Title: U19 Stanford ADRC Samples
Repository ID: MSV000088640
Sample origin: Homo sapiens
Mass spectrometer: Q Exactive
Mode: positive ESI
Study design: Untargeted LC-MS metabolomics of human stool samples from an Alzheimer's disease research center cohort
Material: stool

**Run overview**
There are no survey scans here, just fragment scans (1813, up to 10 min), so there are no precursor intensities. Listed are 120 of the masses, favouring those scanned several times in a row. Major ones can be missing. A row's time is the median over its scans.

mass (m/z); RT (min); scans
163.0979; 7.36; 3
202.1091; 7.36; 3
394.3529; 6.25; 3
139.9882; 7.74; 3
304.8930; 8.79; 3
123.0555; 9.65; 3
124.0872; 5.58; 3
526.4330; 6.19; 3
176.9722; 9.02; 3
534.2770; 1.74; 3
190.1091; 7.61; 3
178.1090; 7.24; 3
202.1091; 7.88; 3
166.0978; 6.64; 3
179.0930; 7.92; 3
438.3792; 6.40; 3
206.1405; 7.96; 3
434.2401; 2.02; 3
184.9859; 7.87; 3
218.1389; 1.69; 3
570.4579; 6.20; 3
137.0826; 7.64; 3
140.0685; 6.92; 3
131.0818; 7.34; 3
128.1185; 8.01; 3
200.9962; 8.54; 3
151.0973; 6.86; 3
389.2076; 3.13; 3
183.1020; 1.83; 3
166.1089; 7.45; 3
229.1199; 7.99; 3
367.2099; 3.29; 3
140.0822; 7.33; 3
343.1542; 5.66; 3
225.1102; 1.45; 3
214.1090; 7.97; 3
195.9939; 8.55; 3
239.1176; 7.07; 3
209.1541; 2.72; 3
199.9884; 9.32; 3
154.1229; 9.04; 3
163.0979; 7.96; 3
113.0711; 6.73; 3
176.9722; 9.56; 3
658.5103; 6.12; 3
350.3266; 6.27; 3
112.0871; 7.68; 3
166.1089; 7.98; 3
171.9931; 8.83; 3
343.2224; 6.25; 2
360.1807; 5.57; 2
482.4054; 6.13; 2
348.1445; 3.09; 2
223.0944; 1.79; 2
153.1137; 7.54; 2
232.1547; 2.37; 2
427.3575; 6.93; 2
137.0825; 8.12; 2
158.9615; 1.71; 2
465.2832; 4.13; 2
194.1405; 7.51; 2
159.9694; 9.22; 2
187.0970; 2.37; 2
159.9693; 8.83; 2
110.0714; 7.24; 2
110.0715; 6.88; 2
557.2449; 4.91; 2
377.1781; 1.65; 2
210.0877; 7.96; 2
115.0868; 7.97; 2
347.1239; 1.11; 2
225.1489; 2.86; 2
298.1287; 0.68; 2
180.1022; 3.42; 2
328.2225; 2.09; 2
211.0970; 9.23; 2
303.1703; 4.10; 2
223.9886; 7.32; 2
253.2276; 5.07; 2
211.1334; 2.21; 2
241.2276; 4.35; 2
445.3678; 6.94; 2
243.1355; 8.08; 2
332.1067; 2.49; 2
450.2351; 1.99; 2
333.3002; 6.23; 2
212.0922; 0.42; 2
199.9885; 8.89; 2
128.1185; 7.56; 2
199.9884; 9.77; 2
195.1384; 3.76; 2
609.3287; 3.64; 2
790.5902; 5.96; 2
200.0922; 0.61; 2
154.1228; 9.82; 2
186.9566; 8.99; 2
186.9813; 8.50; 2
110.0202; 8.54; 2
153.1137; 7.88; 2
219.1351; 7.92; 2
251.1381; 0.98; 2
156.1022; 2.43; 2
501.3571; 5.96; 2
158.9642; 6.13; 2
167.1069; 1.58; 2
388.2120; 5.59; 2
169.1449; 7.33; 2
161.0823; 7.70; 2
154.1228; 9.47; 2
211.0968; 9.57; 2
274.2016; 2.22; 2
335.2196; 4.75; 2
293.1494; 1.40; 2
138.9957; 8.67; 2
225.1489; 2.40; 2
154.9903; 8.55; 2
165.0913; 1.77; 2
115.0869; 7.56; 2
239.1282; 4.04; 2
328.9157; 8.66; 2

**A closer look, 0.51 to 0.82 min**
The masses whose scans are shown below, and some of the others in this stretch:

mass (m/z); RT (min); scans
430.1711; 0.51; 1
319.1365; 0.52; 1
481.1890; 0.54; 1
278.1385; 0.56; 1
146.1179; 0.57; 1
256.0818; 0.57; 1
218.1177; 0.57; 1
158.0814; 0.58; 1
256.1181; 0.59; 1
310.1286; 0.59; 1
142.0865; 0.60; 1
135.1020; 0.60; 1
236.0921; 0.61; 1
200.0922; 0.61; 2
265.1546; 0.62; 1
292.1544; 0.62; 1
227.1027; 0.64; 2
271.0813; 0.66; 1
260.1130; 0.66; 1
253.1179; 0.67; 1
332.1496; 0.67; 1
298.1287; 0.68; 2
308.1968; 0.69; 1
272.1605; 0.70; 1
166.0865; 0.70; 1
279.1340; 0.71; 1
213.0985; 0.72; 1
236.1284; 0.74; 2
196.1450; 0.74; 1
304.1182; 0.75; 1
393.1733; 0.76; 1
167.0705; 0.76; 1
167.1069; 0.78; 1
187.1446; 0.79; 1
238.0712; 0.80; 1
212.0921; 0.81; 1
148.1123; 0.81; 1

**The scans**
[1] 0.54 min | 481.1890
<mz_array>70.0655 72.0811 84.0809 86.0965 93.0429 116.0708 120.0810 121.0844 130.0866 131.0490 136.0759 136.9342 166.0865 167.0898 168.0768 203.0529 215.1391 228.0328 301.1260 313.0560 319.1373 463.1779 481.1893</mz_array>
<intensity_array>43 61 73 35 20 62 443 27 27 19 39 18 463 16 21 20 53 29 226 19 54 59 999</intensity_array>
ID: Neutral losses: H2O to 463.1779, C6H10O5 to 319.1373, C6H12O6 to 301.1260. Fragments with one fitting formula: 136.0759 C8H10NO+, 130.0866 C6H12NO2+, 120.0810 C8H10N+, 116.0708 C5H10NO2+, 86.0965 C5H12N+, 84.0809 C5H10N+, 72.0811 C4H10N+, 70.0655 C4H8N+. Often a marker: 120.0810 (phenylalanine immonium), 84.0809 (lysine or pipecolate immonium); isomers are possible.

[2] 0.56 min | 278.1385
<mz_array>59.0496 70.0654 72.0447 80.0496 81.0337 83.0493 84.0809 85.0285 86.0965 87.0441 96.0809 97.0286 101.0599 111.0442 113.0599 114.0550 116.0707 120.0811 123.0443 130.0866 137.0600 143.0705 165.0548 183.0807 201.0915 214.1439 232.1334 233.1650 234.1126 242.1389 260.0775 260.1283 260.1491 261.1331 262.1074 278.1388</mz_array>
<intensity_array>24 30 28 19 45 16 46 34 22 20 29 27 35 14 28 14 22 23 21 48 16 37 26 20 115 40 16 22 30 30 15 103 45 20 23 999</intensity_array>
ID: The ion is C15H20NO4+.
Fragment ions:
- 59.0496 C3H7O+
- 70.0654 C4H8N+
- 72.0447 C3H6NO+
- 80.0496 C5H6N+
- 81.0337 C5H5O+
- 83.0493 C5H7O+
- 84.0809 C5H10N+
- 85.0285 C4H5O2+
- 86.0965 C5H12N+
- 87.0441 C4H7O2+
- 96.0809 C6H10N+
- 97.0286 C5H5O2+
- 101.0599 C5H9O2+
- 111.0442 C6H7O2+
- 113.0599 C6H9O2+
- 114.0550 C5H8NO2+
- 116.0707 C5H10NO2+
- 120.0811 C8H10N+
- 123.0443 C7H7O2+
- 130.0866 C6H12NO2+
- 137.0600 C8H9O2+
- 143.0705 C7H11O3+
- 165.0548 C9H9O3+
- 183.0807 C13H11O+
- 201.0915 C13H13O2+ (loss of C2H7NO2)
- 232.1334 C14H18NO2+ (loss of CH2O2)
- 234.1126 C13H16NO3+ (loss of C2H4O)
- 260.1283 C15H18NO3+ (loss of H2O)
- 262.1074 C14H16NO4+ (loss of CH4)
- 278.1388 C15H20NO4+ (precursor)

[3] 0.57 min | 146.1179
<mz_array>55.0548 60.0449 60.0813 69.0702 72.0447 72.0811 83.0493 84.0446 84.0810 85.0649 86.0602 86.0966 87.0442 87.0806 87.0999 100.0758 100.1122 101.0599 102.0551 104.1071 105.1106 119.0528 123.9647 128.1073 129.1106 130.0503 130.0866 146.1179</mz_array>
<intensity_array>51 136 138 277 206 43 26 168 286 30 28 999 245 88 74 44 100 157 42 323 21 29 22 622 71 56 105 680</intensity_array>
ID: The ion is C7H16NO2+.
Fragment ions:
- 55.0548 C4H7+ (loss of C3H9NO2)
- 60.0449 C2H6NO+ (loss of C5H10O)
- 60.0813 C3H10N+ (loss of C4H6O2)
- 69.0702 C5H9+ (loss of C2H7NO2)
- 72.0447 C3H6NO+ (loss of C4H10O)
- 72.0811 C4H10N+ (loss of C3H6O2)
- 84.0446 C4H6NO+
- 84.0810 C5H10N+ (loss of C2H6O2)
- 86.0966 C5H12N+ (loss of C2H4O2)
- 87.0442 C4H7O2+ (loss of C3H9N)
- 87.0806 C5H11O+ (loss of C2H5NO)
- 100.0758 C5H10NO+ (loss of C2H6O)
- 100.1122 C6H14N+ (loss of CH2O2)
- 101.0599 C5H9O2+ (loss of C2H7N)
- 102.0551 C4H8NO2+ (loss of C3H8)
- 104.1071 C5H14NO+ (loss of C2H2O)
- 128.1073 C7H14NO+ (loss of H2O)
- 130.0866 C6H12NO2+ (loss of CH4)
- 146.1179 C7H16NO2+ (precursor)

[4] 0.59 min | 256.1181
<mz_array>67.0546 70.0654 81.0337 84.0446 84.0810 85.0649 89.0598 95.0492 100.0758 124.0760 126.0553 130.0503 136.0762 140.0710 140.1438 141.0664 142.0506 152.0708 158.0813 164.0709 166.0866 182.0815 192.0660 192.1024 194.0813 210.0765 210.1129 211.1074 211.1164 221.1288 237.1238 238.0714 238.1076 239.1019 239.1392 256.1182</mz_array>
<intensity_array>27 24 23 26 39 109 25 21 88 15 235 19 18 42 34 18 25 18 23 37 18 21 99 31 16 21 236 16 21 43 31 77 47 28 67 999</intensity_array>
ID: Ion C12H18NO5+, likely [M+H]+ of C12H17NO5; structure open.
Fragment ions:
- 67.0546 C5H7+
- 70.0654 C4H8N+
- 81.0337 C5H5O+
- 84.0446 C4H6NO+
- 84.0810 C5H10N+
- 85.0649 C5H9O+
- 89.0598 C4H9O2+
- 95.0492 C6H7O+
- 100.0758 C5H10NO+
- 124.0760 C7H10NO+
- 126.0553 C6H8NO2+
- 130.0503 C5H8NO3+
- 136.0762 C8H10NO+
- 140.0710 C7H10NO2+
- 140.1438 C9H18N+
- 142.0506 C6H8NO3+
- 152.0708 C8H10NO2+
- 158.0813 C7H12NO3+ (loss of C5H6O2)
- 164.0709 C9H10NO2+ (loss of C3H8O3)
- 166.0866 C9H12NO2+ (loss of C3H6O3)
- 182.0815 C9H12NO3+ (loss of C3H6O2)
- 192.0660 C10H10NO3+
- 192.1024 C11H14NO2+ (loss of CH2O2 + H2O)
- 194.0813 C10H12NO3+ (loss of C2H6O2)
- 210.0765 C10H12NO4+ (loss of C2H6O)
- 210.1129 C11H16NO3+ (loss of CH2O2)
- 238.1076 C12H16NO4+ (loss of H2O)
- 256.1182 C12H18NO5+ (precursor)

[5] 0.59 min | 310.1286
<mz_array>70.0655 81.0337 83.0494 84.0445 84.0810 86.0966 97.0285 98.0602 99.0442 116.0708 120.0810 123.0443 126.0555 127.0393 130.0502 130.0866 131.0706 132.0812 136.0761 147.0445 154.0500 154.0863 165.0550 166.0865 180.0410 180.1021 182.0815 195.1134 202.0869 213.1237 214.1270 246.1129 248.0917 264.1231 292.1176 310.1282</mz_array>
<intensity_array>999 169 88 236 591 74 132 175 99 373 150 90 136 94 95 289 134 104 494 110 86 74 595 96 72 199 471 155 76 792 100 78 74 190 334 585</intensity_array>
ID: Tentative composition C15H20NO6+.
Fragment ions:
- 70.0655 C4H8N+
- 81.0337 C5H5O+
- 83.0494 C5H7O+
- 84.0445 C4H6NO+
- 84.0810 C5H10N+
- 86.0966 C5H12N+
- 97.0285 C5H5O2+
- 98.0602 C5H8NO+
- 99.0442 C5H7O2+
- 116.0708 C5H10NO2+
- 120.0810 C8H10N+
- 123.0443 C7H7O2+
- 126.0555 C6H8NO2+
- 127.0393 C6H7O3+
- 130.0502 C5H8NO3+
- 130.0866 C6H12NO2+
- 131.0706 C6H11O3+
- 132.0812 C9H10N+
- 136.0761 C8H10NO+
- 147.0445 C9H7O2+
- 154.0500 C7H8NO3+
- 154.0863 C8H12NO2+
- 165.0550 C9H9O3+
- 166.0865 C9H12NO2+
- 180.1021 C10H14NO2+
- 182.0815 C9H12NO3+
- 202.0869 C12H12NO2+
- 246.1129 C14H16NO3+ (loss of CH2O2 + H2O)
- 248.0917 C13H14NO4+ (loss of C2H6O2)
- 264.1231 C14H18NO4+ (loss of CH2O2)
- 292.1176 C15H18NO5+ (loss of H2O)
- 310.1282 C15H20NO6+ (precursor)

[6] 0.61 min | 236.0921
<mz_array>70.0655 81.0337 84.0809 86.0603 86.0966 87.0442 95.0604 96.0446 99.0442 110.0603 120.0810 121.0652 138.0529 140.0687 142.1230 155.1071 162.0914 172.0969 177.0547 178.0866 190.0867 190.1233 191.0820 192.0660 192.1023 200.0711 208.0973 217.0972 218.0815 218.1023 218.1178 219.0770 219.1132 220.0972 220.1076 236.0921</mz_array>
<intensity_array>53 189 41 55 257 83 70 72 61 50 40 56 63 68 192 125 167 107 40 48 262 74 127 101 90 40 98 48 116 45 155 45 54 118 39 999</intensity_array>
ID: The ion is C12H14NO4+.
Fragment ions:
- 70.0655 C4H8N+
- 81.0337 C5H5O+
- 84.0809 C5H10N+
- 86.0603 C4H8NO+
- 87.0442 C4H7O2+
- 96.0446 C5H6NO+
- 99.0442 C5H7O2+
- 110.0603 C6H8NO+
- 120.0810 C8H10N+
- 121.0652 C8H9O+
- 162.0914 C10H12NO+ (loss of C2H2O3)
- 177.0547 C10H9O3+ (loss of C2H5NO)
- 178.0866 C10H12NO2+ (loss of C2H2O2)
- 190.0867 C11H12NO2+ (loss of CH2O2)
- 192.0660 C10H10NO3+ (loss of C2H4O)
- 192.1023 C11H14NO2+ (loss of CO2)
- 200.0711 C12H10NO2+ (loss of 2 H2O)
- 208.0973 C11H14NO3+ (loss of CO)
- 218.0815 C12H12NO3+ (loss of H2O)
- 236.0921 C12H14NO4+ (precursor)

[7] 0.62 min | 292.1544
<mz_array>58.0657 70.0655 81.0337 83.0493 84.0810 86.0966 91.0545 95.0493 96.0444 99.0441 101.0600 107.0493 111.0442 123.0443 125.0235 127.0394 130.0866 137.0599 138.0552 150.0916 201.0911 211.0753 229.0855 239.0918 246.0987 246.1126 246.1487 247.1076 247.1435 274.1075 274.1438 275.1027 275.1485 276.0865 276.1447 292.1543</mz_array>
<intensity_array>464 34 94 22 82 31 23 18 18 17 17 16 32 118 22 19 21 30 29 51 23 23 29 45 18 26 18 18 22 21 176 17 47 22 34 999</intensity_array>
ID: Tentative composition C16H22NO4+.
Fragment ions:
- 58.0657 C3H8N+
- 70.0655 C4H8N+
- 81.0337 C5H5O+
- 83.0493 C5H7O+
- 84.0810 C5H10N+
- 86.0966 C5H12N+
- 91.0545 C7H7+
- 111.0442 C6H7O2+
- 123.0443 C7H7O2+
- 125.0235 C6H5O3+
- 127.0394 C6H7O3+
- 130.0866 C6H12NO2+
- 137.0599 C8H9O2+
- 138.0552 C7H8NO2+
- 150.0916 C9H12NO+
- 201.0911 C13H13O2+ (loss of C3H9NO2)
- 211.0753 C14H11O2+
- 229.0855 C14H13O3+
- 246.1126 C14H16NO3+ (loss of C2H6O)
- 274.1438 C16H20NO3+ (loss of H2O)
- 292.1543 C16H22NO4+ (precursor)

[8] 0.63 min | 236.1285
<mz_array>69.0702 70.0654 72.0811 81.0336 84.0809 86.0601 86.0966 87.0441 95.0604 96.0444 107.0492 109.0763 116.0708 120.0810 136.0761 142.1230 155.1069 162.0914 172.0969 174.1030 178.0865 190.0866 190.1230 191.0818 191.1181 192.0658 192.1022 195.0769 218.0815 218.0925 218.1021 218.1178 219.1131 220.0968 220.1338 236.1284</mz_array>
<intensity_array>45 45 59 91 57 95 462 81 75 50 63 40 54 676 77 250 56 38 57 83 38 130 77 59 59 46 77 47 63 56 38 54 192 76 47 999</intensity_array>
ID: Ion C13H18NO3+, likely [M+H]+ of C13H17NO3; structure open.
Structure candidates for C13H17NO3 [M+H]+, most likely first:
- 0.14 Phe-C4:0, CCCC(=O)NC(Cc1ccccc1)C(=O)O
- 0.13 2-(2-methylpropanoylamino)-3-phenylpropanoic acid, CC(C)C(=O)NC(Cc1ccccc1)C(=O)O
- 0.73 something else
Fragment ions:
- 69.0702 C5H9+
- 70.0654 C4H8N+
- 72.0811 C4H10N+
- 81.0336 C5H5O+
- 84.0809 C5H10N+
- 86.0601 C4H8NO+
- 86.0966 C5H12N+
- 87.0441 C4H7O2+
- 96.0444 C5H6NO+
- 107.0492 C7H7O+
- 116.0708 C5H10NO2+
- 120.0810 C8H10N+
- 136.0761 C8H10NO+
- 155.1069 C9H15O2+ (loss of C4H3NO)
- 162.0914 C10H12NO+ (loss of C3H6O2)
- 172.0969 C8H14NO3+ (loss of C5H4)
- 178.0865 C10H12NO2+ (loss of C3H6O)
- 190.0866 C11H12NO2+ (loss of C2H6O)
- 190.1230 C12H16NO+ (loss of CH2O2)
- 192.0658 C10H10NO3+ (loss of C3H8)
- 192.1022 C11H14NO2+ (loss of C2H4O)
- 218.1178 C13H16NO2+ (loss of H2O)
- 220.0968 C12H14NO3+ (loss of CH4)
- 236.1284 C13H18NO3+ (precursor)

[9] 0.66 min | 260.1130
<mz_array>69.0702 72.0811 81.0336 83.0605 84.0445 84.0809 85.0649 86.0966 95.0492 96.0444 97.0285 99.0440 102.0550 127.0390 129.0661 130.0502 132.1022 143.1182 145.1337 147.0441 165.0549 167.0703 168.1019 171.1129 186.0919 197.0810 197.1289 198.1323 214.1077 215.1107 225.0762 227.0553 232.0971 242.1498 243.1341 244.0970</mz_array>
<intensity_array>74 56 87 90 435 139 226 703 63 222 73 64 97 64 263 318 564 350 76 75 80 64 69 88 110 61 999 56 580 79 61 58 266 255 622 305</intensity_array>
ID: Ion C11H18NO6+, likely [M+H]+ of C11H17NO6; structure open. Class: Carboxylic acids and derivatives.
Fragment ions:
- 69.0702 C5H9+
- 72.0811 C4H10N+
- 81.0336 C5H5O+
- 84.0445 C4H6NO+
- 84.0809 C5H10N+
- 85.0649 C5H9O+
- 86.0966 C5H12N+
- 95.0492 C6H7O+
- 96.0444 C5H6NO+
- 97.0285 C5H5O2+
- 99.0440 C5H7O2+
- 102.0550 C4H8NO2+
- 127.0390 C6H7O3+
- 130.0502 C5H8NO3+
- 132.1022 C6H14NO2+
- 147.0441 C9H7O2+
- 165.0549 C9H9O3+
- 167.0703 C9H11O3+ (loss of C2H7NO3)
- 168.1019 C9H14NO2+ (loss of C2H4O4)
- 197.0810 C10H13O4+ (loss of CH5NO2)
- 214.1077 C10H16NO4+ (loss of CH2O2)
- 225.0762 C11H13O5+ (loss of H2O + NH3)

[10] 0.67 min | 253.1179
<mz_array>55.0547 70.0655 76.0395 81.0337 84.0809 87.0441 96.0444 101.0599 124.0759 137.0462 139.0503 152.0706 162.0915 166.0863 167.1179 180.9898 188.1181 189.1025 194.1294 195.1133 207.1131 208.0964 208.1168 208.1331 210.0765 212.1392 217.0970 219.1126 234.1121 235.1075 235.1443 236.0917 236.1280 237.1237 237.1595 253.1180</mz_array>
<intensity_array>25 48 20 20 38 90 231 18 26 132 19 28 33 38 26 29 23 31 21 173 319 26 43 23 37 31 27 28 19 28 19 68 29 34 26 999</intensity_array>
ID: The ion is C12H17N2O4+.
Fragment ions:
- 55.0547 C4H7+
- 70.0655 C4H8N+
- 76.0395 C2H6NO2+
- 81.0337 C5H5O+
- 84.0809 C5H10N+
- 87.0441 C4H7O2+
- 96.0444 C5H6NO+
- 101.0599 C5H9O2+
- 124.0759 C7H10NO+
- 152.0706 C8H10NO2+
- 162.0915 C10H12NO+ (loss of C2H5NO3)
- 166.0863 C9H12NO2+ (loss of C3H5NO2)
- 167.1179 C9H15N2O+ (loss of C3H2O3)
- 189.1025 C11H13N2O+ (loss of CH2O2 + H2O)
- 195.1133 C10H15N2O2+ (loss of C2H2O2)
- 207.1131 C11H15N2O2+ (loss of CH2O2)
- 208.0964 C11H14NO3+ (loss of CH3NO)
- 210.0765 C10H12NO4+ (loss of C2H5N)
- 217.0970 C12H13N2O2+ (loss of 2 H2O)
- 235.1075 C12H15N2O3+ (loss of H2O)
- 236.0917 C12H14NO4+ (loss of NH3)
- 253.1180 C12H17N2O4+ (precursor)

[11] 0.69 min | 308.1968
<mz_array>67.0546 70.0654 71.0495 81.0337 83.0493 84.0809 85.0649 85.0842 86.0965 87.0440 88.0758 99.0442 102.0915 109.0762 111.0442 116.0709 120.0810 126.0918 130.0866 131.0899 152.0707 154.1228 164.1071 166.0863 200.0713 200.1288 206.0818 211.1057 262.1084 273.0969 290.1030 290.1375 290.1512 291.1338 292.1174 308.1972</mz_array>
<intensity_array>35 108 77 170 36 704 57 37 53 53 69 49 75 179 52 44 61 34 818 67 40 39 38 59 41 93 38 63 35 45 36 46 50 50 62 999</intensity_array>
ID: Tentative composition C16H26N3O3+. Class: Carboxylic acids and derivatives.
Fragment ions:
- 67.0546 C5H7+
- 70.0654 C4H8N+
- 71.0495 C4H7O+
- 81.0337 C5H5O+
- 83.0493 C5H7O+
- 84.0809 C5H10N+
- 85.0649 C5H9O+
- 86.0965 C5H12N+
- 87.0440 C4H7O2+
- 88.0758 C4H10NO+
- 99.0442 C5H7O2+
- 102.0915 C5H12NO+
- 109.0762 C6H9N2+
- 111.0442 C6H7O2+
- 116.0709 C5H10NO2+
- 120.0810 C8H10N+
- 126.0918 C7H12NO+
- 130.0866 C6H12NO2+
- 152.0707 C8H10NO2+
- 154.1228 C9H16NO+
- 164.1071 C10H14NO+
- 166.0863 C9H12NO2+
- 200.1288 C10H18NO3+
- 206.0818 C11H12NO3+
- 308.1972 C16H26N3O3+ (precursor)

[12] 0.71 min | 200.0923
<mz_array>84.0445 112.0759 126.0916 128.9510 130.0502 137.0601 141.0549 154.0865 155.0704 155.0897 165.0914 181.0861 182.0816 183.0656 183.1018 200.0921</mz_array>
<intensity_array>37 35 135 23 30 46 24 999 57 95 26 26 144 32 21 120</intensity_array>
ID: Tentative composition C9H14NO4+.
Fragment ions:
- 126.0916 C7H12NO+ (loss of C2H2O3)
- 137.0601 C8H9O2+ (loss of CH5NO2)
- 154.0865 C8H12NO2+ (loss of CH2O2)
- 155.0704 C8H11O3+ (loss of CH3NO)
- 182.0816 C9H12NO3+ (loss of H2O)
- 200.0921 C9H14NO4+ (precursor)

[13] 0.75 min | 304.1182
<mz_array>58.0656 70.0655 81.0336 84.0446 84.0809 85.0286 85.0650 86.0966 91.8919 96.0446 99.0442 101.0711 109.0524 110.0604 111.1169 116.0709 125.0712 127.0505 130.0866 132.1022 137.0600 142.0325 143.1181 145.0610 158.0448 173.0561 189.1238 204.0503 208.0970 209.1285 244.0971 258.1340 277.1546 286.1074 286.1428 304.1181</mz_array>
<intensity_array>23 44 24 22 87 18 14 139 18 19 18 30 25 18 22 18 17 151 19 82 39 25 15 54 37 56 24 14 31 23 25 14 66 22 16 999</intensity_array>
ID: Neutral losses: H2O to 286.1074, C2H4O2 to 244.0971. Fragments with one fitting formula: 145.0610 C5H9N2O3+, 143.1181 C7H15N2O+, 132.1022 C6H14NO2+, 130.0866 C6H12NO2+, 127.0505 C5H7N2O2+, 125.0712 C6H9N2O+, 116.0709 C5H10NO2+, 110.0604 C6H8NO+, 101.0711 C4H9N2O+, 99.0442 C5H7O2+, 96.0446 C5H6NO+, 86.0966 C5H12N+, 85.0650 C5H9O+, 85.0286 C4H5O2+, 84.0809 C5H10N+, 84.0446 C4H6NO+, 81.0336 C5H5O+, 70.0655 C4H8N+, 58.0656 C3H8N+. Often a marker: 86.0966 (leucine or isoleucine immonium), 84.0809 (lysine or pipecolate immonium), 70.0655 (proline immonium); isomers are possible.

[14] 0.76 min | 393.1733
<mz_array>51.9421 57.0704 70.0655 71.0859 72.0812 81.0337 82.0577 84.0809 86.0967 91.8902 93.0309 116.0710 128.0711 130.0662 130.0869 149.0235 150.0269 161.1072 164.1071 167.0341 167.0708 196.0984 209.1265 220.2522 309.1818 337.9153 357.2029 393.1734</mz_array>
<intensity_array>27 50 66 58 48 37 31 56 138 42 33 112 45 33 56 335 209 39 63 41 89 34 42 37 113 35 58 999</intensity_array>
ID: Fragments with one fitting formula: 161.1072 C10H13N2+, 130.0869 C6H12NO2+, 130.0662 C9H8N+, 128.0711 C6H10NO2+, 116.0710 C5H10NO2+, 86.0967 C5H12N+, 84.0809 C5H10N+, 81.0337 C5H5O+, 72.0812 C4H10N+, 71.0859 C5H11+, 70.0655 C4H8N+, 57.0704 C4H9+. Often a marker: 86.0967 (leucine or isoleucine immonium), 84.0809 (lysine or pipecolate immonium), 70.0655 (proline immonium); isomers are possible.

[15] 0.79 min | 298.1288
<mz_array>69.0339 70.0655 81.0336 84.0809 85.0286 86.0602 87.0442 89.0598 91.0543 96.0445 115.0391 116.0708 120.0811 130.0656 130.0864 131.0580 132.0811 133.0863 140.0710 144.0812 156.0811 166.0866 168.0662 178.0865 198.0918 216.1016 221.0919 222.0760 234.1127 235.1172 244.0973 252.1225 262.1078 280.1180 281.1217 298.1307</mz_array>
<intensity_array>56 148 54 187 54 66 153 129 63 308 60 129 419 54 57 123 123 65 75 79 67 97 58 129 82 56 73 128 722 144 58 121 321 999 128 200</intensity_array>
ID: Ion C14H20NO6+, likely [M+H]+ of C14H19NO6; structure open. Class: Carboxylic acids and derivatives.
Structure candidates for C14H19NO6 [M+H]+, most likely first:
- 0.24 O=C(O)C(Cc1ccccc1)NCC1(O)OCC(O)C1O
- 0.19 O=C(O)C(Cc1ccccc1)NCC(=O)C(O)C(O)CO
- 0.57 something else
Fragment ions:
- 69.0339 C4H5O+
- 70.0655 C4H8N+
- 81.0336 C5H5O+
- 84.0809 C5H10N+
- 85.0286 C4H5O2+
- 86.0602 C4H8NO+
- 87.0442 C4H7O2+
- 89.0598 C4H9O2+
- 91.0543 C7H7+
- 96.0445 C5H6NO+
- 115.0391 C5H7O3+
- 116.0708 C5H10NO2+
- 120.0811 C8H10N+
- 130.0656 C9H8N+
- 130.0864 C6H12NO2+
- 132.0811 C9H10N+
- 133.0863 C6H13O3+
- 140.0710 C7H10NO2+
- 144.0812 C10H10N+
- 156.0811 C11H10N+
- 166.0866 C9H12NO2+
- 168.0662 C8H10NO3+
- 178.0865 C10H12NO2+
- 198.0918 C13H12NO+
- 216.1016 C13H14NO2+
- 222.0760 C11H12NO4+ (loss of C3H8O2)
- 234.1127 C13H16NO3+ (loss of CH2O2 + H2O)
- 244.0973 C14H14NO3+ (loss of 3 H2O)
- 252.1225 C13H18NO4+ (loss of CH2O2)
- 262.1078 C14H16NO4+ (loss of 2 H2O)
- 280.1180 C14H18NO5+ (loss of H2O)
- 298.1307 C14H20NO6+ (precursor)

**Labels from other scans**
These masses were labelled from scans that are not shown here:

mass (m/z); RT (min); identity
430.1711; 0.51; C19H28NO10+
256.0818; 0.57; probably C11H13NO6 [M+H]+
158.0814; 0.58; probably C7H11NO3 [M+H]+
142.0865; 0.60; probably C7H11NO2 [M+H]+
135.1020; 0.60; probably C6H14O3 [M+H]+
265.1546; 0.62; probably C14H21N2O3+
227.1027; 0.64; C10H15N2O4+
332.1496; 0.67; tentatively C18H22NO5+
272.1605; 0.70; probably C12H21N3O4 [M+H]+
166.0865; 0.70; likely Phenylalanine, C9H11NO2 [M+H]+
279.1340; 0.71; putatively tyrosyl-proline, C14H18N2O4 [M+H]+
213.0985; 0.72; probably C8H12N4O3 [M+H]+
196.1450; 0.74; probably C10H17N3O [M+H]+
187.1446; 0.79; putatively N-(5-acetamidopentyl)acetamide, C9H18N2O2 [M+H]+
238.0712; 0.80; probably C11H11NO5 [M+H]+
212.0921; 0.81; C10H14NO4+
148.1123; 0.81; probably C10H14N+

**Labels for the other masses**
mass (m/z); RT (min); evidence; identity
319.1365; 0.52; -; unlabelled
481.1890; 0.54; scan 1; unlabelled
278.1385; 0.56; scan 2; C15H20NO4+
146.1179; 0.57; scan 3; C7H16NO2+
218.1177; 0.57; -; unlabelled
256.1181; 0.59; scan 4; probably C12H17NO5 [M+H]+
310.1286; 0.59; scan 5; tentatively C15H20NO6+
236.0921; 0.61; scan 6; C12H14NO4+
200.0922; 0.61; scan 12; tentatively C9H14NO4+
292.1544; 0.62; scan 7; tentatively C16H22NO4+
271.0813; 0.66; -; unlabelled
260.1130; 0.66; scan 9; probably C11H17NO6 [M+H]+
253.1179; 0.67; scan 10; C12H17N2O4+
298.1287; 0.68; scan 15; probably C14H19NO6 [M+H]+
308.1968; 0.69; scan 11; tentatively C16H26N3O3+
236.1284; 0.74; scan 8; probably C13H17NO3 [M+H]+
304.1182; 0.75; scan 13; unlabelled
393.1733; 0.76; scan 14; unlabelled
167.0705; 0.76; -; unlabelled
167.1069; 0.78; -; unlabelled